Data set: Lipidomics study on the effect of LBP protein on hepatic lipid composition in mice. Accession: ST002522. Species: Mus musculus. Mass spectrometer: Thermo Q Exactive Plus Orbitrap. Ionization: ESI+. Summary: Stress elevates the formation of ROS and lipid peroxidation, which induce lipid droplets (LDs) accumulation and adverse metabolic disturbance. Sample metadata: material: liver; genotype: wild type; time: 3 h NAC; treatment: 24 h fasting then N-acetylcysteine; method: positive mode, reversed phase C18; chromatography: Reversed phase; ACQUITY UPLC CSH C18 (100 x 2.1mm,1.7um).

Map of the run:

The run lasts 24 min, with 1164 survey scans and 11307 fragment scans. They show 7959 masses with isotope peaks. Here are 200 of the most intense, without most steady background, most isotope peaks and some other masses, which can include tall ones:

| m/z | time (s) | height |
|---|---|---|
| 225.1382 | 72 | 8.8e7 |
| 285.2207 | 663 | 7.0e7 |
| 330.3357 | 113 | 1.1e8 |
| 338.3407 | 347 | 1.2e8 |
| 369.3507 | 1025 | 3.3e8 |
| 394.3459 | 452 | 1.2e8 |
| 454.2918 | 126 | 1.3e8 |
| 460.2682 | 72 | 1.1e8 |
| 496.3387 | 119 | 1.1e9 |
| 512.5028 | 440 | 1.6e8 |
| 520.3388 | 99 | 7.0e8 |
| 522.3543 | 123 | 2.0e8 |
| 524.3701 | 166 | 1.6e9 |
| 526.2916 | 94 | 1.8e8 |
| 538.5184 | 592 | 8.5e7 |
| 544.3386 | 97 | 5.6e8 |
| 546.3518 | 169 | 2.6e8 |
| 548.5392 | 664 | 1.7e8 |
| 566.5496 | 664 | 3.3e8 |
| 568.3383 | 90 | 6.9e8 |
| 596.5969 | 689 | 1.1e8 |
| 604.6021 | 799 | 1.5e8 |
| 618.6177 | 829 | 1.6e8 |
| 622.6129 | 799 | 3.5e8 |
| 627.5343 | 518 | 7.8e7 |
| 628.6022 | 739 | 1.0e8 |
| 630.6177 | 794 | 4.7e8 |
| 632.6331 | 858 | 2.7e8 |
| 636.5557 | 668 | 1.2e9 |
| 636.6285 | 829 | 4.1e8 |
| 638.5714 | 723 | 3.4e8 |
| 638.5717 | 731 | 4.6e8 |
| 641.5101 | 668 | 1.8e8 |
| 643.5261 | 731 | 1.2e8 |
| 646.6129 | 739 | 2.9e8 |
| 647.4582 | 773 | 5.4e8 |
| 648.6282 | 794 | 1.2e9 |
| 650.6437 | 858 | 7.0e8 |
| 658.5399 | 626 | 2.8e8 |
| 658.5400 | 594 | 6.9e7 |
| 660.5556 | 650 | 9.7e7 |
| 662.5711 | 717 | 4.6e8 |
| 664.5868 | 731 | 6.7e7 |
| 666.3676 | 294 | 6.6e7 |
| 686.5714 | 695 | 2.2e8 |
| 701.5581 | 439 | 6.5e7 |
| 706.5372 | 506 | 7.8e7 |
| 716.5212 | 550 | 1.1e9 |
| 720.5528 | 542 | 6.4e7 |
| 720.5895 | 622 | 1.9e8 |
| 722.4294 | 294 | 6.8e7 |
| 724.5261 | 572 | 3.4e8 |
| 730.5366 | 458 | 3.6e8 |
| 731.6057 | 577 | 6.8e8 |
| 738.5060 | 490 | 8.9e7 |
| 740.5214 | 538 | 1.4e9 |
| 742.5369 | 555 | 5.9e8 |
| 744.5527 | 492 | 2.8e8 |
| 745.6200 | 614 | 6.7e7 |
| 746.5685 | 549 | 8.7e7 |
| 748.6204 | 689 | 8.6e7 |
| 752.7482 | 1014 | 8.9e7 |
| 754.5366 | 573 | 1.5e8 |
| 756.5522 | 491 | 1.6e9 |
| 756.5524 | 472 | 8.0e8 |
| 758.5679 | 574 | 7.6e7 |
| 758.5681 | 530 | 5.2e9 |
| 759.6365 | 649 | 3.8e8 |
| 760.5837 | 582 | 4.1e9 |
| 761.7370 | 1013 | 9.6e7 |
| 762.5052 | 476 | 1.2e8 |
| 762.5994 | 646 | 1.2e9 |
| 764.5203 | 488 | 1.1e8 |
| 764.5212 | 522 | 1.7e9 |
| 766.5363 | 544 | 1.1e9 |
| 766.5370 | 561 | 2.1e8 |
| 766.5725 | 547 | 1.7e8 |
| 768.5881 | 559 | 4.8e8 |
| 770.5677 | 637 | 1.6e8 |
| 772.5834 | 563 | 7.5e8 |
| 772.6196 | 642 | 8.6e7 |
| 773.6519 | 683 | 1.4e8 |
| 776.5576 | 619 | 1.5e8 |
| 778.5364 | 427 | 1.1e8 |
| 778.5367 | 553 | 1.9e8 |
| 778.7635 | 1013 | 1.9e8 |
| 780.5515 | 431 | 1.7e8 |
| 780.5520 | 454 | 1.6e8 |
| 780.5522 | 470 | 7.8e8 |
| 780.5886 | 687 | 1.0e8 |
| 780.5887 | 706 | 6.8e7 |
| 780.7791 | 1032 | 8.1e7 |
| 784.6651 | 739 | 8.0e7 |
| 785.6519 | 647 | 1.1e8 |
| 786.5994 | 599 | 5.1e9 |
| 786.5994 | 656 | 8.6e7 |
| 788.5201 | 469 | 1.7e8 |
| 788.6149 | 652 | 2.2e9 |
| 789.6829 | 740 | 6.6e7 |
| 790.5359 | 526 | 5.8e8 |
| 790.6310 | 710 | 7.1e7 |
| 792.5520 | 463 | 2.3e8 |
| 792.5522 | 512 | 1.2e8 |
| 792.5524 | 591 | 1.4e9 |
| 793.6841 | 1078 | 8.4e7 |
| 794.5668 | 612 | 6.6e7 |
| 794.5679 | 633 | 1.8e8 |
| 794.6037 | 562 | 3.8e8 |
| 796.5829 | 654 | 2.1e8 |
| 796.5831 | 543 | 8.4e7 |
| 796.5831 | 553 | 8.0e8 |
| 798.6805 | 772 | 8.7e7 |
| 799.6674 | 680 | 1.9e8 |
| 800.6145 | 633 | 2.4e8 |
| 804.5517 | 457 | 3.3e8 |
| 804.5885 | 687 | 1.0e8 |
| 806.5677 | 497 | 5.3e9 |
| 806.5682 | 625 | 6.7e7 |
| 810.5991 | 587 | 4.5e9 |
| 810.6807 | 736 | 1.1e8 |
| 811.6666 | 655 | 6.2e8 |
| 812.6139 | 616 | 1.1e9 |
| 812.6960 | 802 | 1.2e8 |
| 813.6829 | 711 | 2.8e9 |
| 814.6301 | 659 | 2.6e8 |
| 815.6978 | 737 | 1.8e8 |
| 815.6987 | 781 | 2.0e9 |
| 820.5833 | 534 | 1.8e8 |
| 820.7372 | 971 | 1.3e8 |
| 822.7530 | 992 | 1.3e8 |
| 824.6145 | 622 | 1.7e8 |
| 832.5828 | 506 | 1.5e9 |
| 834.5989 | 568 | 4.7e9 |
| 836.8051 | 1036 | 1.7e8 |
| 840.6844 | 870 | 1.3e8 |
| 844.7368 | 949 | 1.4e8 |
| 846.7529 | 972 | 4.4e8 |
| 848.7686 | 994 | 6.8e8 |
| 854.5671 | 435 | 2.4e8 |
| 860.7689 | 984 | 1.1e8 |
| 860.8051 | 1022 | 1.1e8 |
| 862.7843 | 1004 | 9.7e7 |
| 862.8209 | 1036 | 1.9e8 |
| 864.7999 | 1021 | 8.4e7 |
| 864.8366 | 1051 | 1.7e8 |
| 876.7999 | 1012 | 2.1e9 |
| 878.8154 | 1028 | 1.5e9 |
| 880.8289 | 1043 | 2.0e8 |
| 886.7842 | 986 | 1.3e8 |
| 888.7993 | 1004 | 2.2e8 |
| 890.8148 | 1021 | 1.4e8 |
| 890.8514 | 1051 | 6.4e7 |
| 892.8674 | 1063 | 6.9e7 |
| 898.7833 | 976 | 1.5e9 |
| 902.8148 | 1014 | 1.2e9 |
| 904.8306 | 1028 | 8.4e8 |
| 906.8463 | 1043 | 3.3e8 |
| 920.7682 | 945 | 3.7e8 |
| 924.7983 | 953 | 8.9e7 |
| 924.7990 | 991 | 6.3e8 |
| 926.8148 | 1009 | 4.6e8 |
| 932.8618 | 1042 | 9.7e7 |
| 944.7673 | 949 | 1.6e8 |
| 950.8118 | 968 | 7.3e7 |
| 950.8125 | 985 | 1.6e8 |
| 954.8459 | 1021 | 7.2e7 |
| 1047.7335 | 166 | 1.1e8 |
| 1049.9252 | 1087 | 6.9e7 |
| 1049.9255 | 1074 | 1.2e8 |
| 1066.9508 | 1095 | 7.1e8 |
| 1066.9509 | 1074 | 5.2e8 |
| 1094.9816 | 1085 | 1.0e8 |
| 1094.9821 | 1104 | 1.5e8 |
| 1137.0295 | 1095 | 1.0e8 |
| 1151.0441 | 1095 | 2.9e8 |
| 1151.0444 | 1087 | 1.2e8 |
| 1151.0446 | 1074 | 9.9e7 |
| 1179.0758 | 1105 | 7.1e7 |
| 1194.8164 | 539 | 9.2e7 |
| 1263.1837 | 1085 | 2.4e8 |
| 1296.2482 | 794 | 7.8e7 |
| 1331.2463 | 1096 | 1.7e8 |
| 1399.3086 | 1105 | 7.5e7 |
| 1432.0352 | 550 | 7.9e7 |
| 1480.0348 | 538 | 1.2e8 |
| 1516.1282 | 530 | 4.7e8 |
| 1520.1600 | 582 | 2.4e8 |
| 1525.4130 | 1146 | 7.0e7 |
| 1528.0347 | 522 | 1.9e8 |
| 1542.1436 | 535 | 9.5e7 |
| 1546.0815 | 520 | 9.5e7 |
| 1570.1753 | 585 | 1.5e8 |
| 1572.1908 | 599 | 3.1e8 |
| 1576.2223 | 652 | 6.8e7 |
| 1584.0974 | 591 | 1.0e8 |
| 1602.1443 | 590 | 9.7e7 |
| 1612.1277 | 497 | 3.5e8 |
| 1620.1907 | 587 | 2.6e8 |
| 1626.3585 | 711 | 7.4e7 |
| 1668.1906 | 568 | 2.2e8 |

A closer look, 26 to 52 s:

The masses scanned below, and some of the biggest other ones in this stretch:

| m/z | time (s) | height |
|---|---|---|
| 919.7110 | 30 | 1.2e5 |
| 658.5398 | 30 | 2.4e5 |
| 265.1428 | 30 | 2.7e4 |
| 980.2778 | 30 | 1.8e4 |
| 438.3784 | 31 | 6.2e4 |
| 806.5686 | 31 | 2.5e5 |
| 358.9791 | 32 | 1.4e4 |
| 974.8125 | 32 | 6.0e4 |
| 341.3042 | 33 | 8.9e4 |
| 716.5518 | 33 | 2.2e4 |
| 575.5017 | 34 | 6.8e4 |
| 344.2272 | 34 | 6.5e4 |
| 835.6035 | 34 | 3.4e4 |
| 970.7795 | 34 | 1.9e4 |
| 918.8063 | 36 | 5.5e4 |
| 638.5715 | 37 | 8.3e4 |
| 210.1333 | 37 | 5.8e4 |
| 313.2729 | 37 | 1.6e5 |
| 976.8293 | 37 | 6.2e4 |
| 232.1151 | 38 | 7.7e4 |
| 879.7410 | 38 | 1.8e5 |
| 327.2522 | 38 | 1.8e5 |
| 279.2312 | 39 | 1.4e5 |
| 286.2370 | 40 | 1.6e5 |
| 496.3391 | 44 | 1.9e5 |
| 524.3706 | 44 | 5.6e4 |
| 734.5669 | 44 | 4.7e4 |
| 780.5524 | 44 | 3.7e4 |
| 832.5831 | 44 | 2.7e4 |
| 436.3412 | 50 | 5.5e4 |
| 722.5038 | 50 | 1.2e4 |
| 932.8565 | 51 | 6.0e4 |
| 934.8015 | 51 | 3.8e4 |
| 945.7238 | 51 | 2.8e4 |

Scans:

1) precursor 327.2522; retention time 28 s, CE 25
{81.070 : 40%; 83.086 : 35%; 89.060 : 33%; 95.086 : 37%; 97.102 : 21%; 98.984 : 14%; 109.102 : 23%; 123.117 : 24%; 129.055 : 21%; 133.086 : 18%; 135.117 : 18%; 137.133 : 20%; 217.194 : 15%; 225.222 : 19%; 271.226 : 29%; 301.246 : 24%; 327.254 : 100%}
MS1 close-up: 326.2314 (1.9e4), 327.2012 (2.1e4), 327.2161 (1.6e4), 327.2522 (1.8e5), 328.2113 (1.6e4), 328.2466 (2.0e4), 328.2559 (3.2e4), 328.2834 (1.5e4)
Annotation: Tentative composition C19H35O4+.
Peaks: 327.254: C19H35O4+ (precursor) | 271.226: C16H31O3+ (loss of C3H4O) | 225.222: C15H29O+ (loss of C4H6O3) | 137.133: C10H17+ (loss of C9H18O4) | 135.117: C10H15+ (loss of C9H20O4) | 129.055: C6H9O3+ (loss of C13H26O) | 123.117: C9H15+ | 109.102: C8H13+ | 97.102: C7H13+ | 95.086: C7H11+ | 83.086: C6H11+ | 81.070: C6H9+

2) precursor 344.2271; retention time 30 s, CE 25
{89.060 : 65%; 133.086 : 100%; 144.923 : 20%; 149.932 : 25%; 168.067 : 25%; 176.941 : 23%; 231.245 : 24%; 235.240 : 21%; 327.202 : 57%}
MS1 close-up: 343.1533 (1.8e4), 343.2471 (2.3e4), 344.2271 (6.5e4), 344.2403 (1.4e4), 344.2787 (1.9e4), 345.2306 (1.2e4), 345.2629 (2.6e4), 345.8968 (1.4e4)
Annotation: [M+NH4]+ of C14H30O8; best candidate, uncertain: heptaethylene glycol, OCCOCCOCCOCCOCCOCCOCCO.
Chance of each structure for C14H30O8 [M+NH4]+: heptaethylene glycol, OCCOCCOCCOCCOCCOCCOCCO: 0.62 | none of these: 0.38
Peaks: 327.202: C14H31O8+ (loss of NH3) | 133.086: C6H13O3+ | 89.060: C4H9O2+

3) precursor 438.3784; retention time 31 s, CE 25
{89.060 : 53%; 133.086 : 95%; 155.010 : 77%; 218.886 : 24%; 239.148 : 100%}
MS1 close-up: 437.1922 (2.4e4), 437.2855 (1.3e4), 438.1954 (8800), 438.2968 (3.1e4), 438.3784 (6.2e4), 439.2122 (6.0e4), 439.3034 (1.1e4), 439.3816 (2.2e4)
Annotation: Ion C23H52NO6+, likely [M+NH4]+ of C23H48O6; structure open. Likely class: Organooxygen compounds.
Chance of each structure for C23H48O6 [M+NH4]+: 2-[2-[2-[2-(2-tridecoxyethoxy)ethoxy]ethoxy]ethoxy]ethanol, CCCCCCCCCCCCCOCCOCCOCCOCCOCCO: 0.12 | CCCCCCCCCCCC(C)OCCOCCOCCOCCOCCO (in silico): 0.06 | none of these: 0.82
Peaks: 239.148: C10H23O6+ (loss of C13H29N)

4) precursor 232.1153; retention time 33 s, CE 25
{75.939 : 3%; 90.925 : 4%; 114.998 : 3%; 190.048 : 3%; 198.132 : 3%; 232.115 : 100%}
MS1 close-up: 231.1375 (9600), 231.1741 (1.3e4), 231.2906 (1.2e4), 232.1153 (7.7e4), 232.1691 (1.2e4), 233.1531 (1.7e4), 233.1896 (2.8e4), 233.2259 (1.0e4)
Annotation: Ion formula C8H19NNaO5+; adduct and structure open. Another ion of the same compound would help confirm this.

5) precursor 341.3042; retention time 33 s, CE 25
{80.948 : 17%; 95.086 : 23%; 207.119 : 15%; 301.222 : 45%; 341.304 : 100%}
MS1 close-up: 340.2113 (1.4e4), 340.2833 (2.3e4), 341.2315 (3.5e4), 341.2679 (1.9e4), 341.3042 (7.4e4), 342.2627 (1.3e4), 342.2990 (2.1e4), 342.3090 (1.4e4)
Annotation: Ion formula C21H41O3+; adduct and structure open. A better scan would help confirm this.

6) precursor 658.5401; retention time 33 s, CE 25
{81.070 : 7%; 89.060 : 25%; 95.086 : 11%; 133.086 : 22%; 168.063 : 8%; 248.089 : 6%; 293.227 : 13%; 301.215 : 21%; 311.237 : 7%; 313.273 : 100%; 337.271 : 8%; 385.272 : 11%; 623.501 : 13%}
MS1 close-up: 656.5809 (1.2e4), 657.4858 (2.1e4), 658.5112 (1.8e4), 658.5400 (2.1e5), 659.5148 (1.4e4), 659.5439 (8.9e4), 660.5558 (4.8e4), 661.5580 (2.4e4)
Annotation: Fragments are those of a diacylglycerol. Mass fits DG 16:0_22:6, C41H68O5, as [M+NH4]+. Chain lengths come from the fragments; sn-positions and double-bond positions are open.
Peaks: 313.273: C19H37O3+ | 311.237: C22H31O+ | 293.227: C22H29+ | 95.086: C7H11+ | 81.070: C6H9+

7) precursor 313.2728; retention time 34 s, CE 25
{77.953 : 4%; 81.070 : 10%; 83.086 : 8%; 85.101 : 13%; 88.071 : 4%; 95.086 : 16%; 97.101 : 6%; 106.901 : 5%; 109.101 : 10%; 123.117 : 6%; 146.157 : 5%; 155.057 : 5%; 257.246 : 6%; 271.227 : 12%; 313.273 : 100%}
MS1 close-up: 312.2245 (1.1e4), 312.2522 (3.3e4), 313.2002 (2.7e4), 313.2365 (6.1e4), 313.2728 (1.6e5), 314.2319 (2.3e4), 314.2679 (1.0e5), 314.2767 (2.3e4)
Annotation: Ion formula C19H37O3+; adduct and structure open. May be an in-source fragment.
Peaks: 313.273: C19H37O3+ (precursor) | 271.227: C16H31O3+ (loss of C3H6) | 123.117: C9H15+ (loss of C10H22O3) | 109.101: C8H13+ | 97.101: C7H13+ | 95.086: C7H11+ | 85.101: C6H13+ | 83.086: C6H11+ | 81.070: C6H9+

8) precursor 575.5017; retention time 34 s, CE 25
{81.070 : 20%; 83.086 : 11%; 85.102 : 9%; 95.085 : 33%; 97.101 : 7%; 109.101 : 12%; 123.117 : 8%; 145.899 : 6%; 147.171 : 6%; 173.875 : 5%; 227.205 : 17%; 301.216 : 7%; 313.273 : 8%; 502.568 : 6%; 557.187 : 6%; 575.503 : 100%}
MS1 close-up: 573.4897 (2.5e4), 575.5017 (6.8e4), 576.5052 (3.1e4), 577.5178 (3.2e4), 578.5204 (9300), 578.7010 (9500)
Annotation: Tentative composition C37H67O4+.
Peaks: 575.503: C37H67O4+ (precursor) | 313.273: C19H37O3+ | 301.216: C20H29O2+ | 123.117: C9H15+ | 109.101: C8H13+ | 97.101: C7H13+ | 95.085: C7H11+ | 85.102: C6H13+ | 83.086: C6H11+ | 81.070: C6H9+

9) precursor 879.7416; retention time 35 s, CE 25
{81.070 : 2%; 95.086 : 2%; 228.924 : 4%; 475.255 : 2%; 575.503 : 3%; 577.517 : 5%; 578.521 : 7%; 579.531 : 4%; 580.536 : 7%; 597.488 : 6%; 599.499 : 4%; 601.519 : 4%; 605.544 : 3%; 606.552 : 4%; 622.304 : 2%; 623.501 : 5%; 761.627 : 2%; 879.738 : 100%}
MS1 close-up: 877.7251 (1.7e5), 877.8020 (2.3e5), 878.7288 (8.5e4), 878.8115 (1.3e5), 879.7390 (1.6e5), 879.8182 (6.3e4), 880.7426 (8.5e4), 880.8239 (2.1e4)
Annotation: Ion formula C55H100NaO6+; adduct and structure open. A better scan would help confirm this.

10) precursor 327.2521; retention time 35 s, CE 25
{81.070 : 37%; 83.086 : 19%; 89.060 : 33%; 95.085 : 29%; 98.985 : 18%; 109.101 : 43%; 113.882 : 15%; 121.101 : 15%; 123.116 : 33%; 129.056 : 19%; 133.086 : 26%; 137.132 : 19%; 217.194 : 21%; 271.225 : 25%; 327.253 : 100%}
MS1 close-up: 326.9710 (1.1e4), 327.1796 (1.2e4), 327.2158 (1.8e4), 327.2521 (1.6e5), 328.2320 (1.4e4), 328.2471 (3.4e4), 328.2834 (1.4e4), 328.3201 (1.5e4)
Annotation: Tentative composition C19H35O4+.
Peaks: 327.253: C19H35O4+ (precursor) | 137.132: C10H17+ (loss of C9H18O4) | 129.056: C6H9O3+ (loss of C13H26O) | 123.116: C9H15+ | 121.101: C9H13+ | 109.101: C8H13+ | 95.085: C7H11+ | 83.086: C6H11+ | 81.070: C6H9+

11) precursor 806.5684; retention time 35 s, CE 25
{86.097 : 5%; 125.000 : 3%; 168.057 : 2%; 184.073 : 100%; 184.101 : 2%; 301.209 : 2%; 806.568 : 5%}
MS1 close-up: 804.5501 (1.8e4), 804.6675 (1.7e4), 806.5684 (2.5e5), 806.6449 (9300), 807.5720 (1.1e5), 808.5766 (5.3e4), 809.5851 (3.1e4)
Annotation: Lipid: PC 38:6 (C46H80NO8P, [M+H]+).
Peaks: 806.568: C46H81NO8P+ (precursor) | 184.073: C5H15NO4P+ | 86.097: C5H12N+

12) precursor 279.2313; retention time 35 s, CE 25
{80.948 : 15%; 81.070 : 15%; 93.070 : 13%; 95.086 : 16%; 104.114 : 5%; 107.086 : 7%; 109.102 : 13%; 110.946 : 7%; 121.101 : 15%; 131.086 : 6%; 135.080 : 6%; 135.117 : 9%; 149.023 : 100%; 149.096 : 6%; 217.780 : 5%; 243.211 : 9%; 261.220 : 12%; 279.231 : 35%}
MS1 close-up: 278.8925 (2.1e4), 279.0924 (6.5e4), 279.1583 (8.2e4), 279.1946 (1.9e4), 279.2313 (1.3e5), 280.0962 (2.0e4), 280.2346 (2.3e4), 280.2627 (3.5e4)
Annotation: Ion formula C18H31O2+; adduct and structure open. The spectrum may be mixed.

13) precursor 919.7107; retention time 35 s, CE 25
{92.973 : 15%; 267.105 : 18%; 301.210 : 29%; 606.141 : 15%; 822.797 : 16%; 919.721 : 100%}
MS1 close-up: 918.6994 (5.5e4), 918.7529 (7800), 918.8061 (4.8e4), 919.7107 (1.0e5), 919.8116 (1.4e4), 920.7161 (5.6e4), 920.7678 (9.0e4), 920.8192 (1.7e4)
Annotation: Tentative composition C55H101KNaO6+. Another ion of the same compound would help confirm this.

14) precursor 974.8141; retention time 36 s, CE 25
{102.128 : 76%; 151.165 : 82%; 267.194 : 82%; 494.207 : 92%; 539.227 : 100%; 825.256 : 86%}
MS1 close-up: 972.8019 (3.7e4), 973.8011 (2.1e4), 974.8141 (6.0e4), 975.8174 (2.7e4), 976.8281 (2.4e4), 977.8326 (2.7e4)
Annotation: Tentative composition C63H108NO6+. Some main peaks are unassigned, so the spectrum may be mixed.

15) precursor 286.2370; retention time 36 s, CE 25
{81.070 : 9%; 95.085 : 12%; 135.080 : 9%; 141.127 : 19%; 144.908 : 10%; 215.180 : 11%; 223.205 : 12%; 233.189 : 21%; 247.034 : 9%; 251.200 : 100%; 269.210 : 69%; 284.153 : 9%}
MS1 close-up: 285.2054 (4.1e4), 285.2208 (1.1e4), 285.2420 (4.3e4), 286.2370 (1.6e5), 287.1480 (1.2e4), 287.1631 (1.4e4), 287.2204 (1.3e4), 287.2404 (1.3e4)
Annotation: Ion formula C16H32NO3+; adduct and structure open. A better scan would help confirm this.

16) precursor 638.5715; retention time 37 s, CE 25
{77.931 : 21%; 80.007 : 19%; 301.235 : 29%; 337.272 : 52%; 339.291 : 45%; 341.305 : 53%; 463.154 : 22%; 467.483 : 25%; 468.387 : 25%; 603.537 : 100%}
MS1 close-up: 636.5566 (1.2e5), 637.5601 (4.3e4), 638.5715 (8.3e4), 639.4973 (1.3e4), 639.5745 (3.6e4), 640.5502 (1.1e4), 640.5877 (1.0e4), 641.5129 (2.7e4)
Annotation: Level 3: DG 36:2 | C39H72O5 | [M+NH4]+. Only the total of carbons and double bonds is known.
Peaks: 603.537: C39H71O4+ (loss of H2O + NH3) | 467.483: C31H63O2+ (loss of C8H13NO3) | 341.305: C21H41O3+ | 339.291: C21H39O3+

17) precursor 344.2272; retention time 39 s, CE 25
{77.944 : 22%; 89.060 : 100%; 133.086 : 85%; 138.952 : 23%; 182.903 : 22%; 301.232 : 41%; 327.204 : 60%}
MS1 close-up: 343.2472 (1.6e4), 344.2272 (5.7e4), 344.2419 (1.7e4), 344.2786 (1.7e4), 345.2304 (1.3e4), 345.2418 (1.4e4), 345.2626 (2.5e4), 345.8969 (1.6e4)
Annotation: [M+NH4]+ of C14H30O8; best candidate, uncertain: heptaethylene glycol, OCCOCCOCCOCCOCCOCCOCCO. A better scan would help confirm this.
Chance of each structure for C14H30O8 [M+NH4]+: heptaethylene glycol, OCCOCCOCCOCCOCCOCCOCCO: 0.58 | none of these: 0.42
Peaks: 133.086: C6H13O3+ | 89.060: C4H9O2+

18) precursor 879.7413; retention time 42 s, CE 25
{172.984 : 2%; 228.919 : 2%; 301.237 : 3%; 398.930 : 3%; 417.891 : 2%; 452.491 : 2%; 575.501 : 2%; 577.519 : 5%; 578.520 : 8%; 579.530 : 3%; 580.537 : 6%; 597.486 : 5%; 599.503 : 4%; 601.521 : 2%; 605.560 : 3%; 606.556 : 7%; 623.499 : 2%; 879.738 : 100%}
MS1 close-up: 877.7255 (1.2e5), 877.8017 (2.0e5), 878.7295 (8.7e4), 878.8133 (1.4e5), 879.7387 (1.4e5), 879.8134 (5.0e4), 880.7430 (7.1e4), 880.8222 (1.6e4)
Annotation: Ion formula C55H100NaO6+; adduct and structure open. A better scan would help confirm this.

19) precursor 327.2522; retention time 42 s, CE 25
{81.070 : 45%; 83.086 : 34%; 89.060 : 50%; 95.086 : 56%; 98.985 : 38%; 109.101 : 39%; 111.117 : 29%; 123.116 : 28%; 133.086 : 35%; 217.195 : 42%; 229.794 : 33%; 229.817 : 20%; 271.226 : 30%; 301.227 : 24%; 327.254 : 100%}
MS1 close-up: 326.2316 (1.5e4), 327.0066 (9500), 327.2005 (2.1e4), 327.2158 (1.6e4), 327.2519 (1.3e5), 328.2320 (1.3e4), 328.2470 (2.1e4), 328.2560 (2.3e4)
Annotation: Tentative composition C19H35O4+.
Peaks: 327.254: C19H35O4+ (precursor) | 271.226: C16H31O3+ (loss of C3H4O) | 217.195: C16H25+ | 111.117: C8H15+ | 109.101: C8H13+ | 95.086: C7H11+ | 83.086: C6H11+ | 81.070: C6H9+

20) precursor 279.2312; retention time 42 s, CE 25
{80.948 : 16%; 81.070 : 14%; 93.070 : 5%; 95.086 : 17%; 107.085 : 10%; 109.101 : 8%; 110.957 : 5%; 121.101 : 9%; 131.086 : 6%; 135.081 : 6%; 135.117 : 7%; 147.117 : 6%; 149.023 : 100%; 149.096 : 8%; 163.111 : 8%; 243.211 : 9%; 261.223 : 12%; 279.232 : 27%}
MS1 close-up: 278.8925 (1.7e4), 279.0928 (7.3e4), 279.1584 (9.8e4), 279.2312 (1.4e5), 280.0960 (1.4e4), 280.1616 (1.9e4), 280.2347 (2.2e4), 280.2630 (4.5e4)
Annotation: Ion formula C18H31O2+; adduct and structure open. The spectrum may be mixed.

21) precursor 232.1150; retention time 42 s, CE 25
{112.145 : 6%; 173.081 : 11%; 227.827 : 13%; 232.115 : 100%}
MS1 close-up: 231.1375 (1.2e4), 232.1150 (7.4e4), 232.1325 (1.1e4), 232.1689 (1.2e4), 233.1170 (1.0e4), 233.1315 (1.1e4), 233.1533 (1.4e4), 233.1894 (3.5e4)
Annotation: Tentative composition C8H19NNaO5+. Another ion of the same compound would help confirm this.

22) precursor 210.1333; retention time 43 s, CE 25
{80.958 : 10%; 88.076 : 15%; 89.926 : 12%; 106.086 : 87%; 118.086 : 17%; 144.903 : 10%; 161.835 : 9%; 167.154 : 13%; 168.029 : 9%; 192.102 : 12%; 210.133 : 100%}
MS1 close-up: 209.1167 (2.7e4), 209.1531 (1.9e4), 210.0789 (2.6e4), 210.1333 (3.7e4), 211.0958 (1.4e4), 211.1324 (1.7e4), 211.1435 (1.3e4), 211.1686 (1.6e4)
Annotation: Tentatively bis-tris, OCCN(CCO)C(CO)(CO)CO or a related isomer (C8H19NO5, [M+H]+). The spectrum may be mixed.
Chance of each structure for C8H19NO5 [M+H]+: bis-tris, OCCN(CCO)C(CO)(CO)CO: 0.39 | none of these: 0.61
Peaks: 210.133: C8H20NO5+ (precursor) | 118.086: C5H12NO2+ (loss of C3H8O3) | 106.086: C4H12NO2+ (loss of C4H8O3) | 88.076: C4H10NO+ (loss of C4H10O4)

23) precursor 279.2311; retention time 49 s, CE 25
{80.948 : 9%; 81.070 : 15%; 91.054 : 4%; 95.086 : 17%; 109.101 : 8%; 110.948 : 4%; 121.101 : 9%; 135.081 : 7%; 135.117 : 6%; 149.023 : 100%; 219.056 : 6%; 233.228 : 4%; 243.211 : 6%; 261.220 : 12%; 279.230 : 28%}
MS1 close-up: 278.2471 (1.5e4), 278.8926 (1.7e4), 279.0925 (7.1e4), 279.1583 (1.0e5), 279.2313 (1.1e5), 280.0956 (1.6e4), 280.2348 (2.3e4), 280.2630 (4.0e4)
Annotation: Ion formula C18H31O2+; adduct and structure open. The spectrum may be mixed.

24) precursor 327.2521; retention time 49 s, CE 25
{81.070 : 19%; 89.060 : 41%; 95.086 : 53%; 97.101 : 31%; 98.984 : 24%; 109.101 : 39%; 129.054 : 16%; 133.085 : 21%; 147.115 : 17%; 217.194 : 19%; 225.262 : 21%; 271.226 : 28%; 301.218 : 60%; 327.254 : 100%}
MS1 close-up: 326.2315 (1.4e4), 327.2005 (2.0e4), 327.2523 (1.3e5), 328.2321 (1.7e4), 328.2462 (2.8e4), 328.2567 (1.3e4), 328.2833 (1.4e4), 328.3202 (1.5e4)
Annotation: Tentative composition C19H35O4+.
Peaks: 327.254: C19H35O4+ (precursor) | 129.054: C6H9O3+ (loss of C13H26O) | 109.101: C8H13+ | 97.101: C7H13+ | 95.086: C7H11+ | 81.070: C6H9+

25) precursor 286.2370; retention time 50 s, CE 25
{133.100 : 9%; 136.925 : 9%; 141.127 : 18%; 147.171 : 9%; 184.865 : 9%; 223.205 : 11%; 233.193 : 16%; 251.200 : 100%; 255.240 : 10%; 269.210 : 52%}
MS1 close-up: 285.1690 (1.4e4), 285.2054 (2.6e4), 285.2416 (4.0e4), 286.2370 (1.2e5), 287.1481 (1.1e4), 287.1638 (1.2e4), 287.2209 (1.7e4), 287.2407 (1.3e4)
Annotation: Ion C16H32NO3+, likely [M+NH4]+ of C16H28O3; structure open. A better scan would help confirm this.
Peaks: 251.200: C16H27O2+ (loss of H2O + NH3) | 223.205: C15H27O+ (loss of CH5NO2) | 141.127: C9H17O+ (loss of C7H15NO2) | 133.100: C10H13+

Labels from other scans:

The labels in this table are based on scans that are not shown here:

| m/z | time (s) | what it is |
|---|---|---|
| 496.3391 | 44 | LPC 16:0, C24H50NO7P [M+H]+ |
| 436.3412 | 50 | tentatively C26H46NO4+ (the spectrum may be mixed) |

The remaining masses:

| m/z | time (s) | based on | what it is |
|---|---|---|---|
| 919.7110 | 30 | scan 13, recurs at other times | tentatively C55H101KNaO6+ (perhaps background, or a peak's tail) |
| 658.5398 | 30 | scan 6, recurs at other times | DG 16:0_22:6, C41H68O5 [M+NH4]+ (perhaps background, or a peak's tail) |
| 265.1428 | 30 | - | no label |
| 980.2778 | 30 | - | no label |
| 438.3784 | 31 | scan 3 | probably C23H48O6 [M+NH4]+ |
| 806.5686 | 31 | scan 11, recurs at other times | PC 38:6, C46H80NO8P [M+H]+ (perhaps background, or a peak's tail) |
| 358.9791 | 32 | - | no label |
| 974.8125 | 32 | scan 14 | tentatively C63H108NO6+ (the spectrum may be mixed) |
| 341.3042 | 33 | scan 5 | probably C21H41O3+ |
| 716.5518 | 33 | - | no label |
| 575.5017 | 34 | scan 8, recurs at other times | tentatively C37H67O4+ (perhaps background, or a peak's tail) |
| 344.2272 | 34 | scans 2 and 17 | tentatively heptaethylene glycol, C14H30O8 [M+NH4]+, usually a lab contaminant |
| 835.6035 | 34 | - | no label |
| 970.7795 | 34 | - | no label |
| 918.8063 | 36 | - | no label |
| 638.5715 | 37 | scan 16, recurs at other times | DG 36:2, C39H72O5 [M+NH4]+ (perhaps background, or a peak's tail) |
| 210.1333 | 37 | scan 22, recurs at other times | tentatively bis-tris or an isomer, C8H19NO5 [M+H]+ (the spectrum may be mixed), usually a lab contaminant (perhaps background, or a peak's tail) |
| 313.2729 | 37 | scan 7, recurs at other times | C19H37O3+ (perhaps background, or a peak's tail) |
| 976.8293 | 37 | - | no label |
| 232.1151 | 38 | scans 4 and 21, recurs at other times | probably C8H19NNaO5+ (perhaps background, or a peak's tail) |
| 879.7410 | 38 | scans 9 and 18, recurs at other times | probably C55H100NaO6+ (perhaps background, or a peak's tail) |
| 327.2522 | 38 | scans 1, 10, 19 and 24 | tentatively C19H35O4+ |
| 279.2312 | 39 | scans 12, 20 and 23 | probably C18H31O2+ (the spectrum may be mixed) |
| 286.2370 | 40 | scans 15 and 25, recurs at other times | probably C16H28O3 [M+NH4]+ (perhaps background, or a peak's tail) |
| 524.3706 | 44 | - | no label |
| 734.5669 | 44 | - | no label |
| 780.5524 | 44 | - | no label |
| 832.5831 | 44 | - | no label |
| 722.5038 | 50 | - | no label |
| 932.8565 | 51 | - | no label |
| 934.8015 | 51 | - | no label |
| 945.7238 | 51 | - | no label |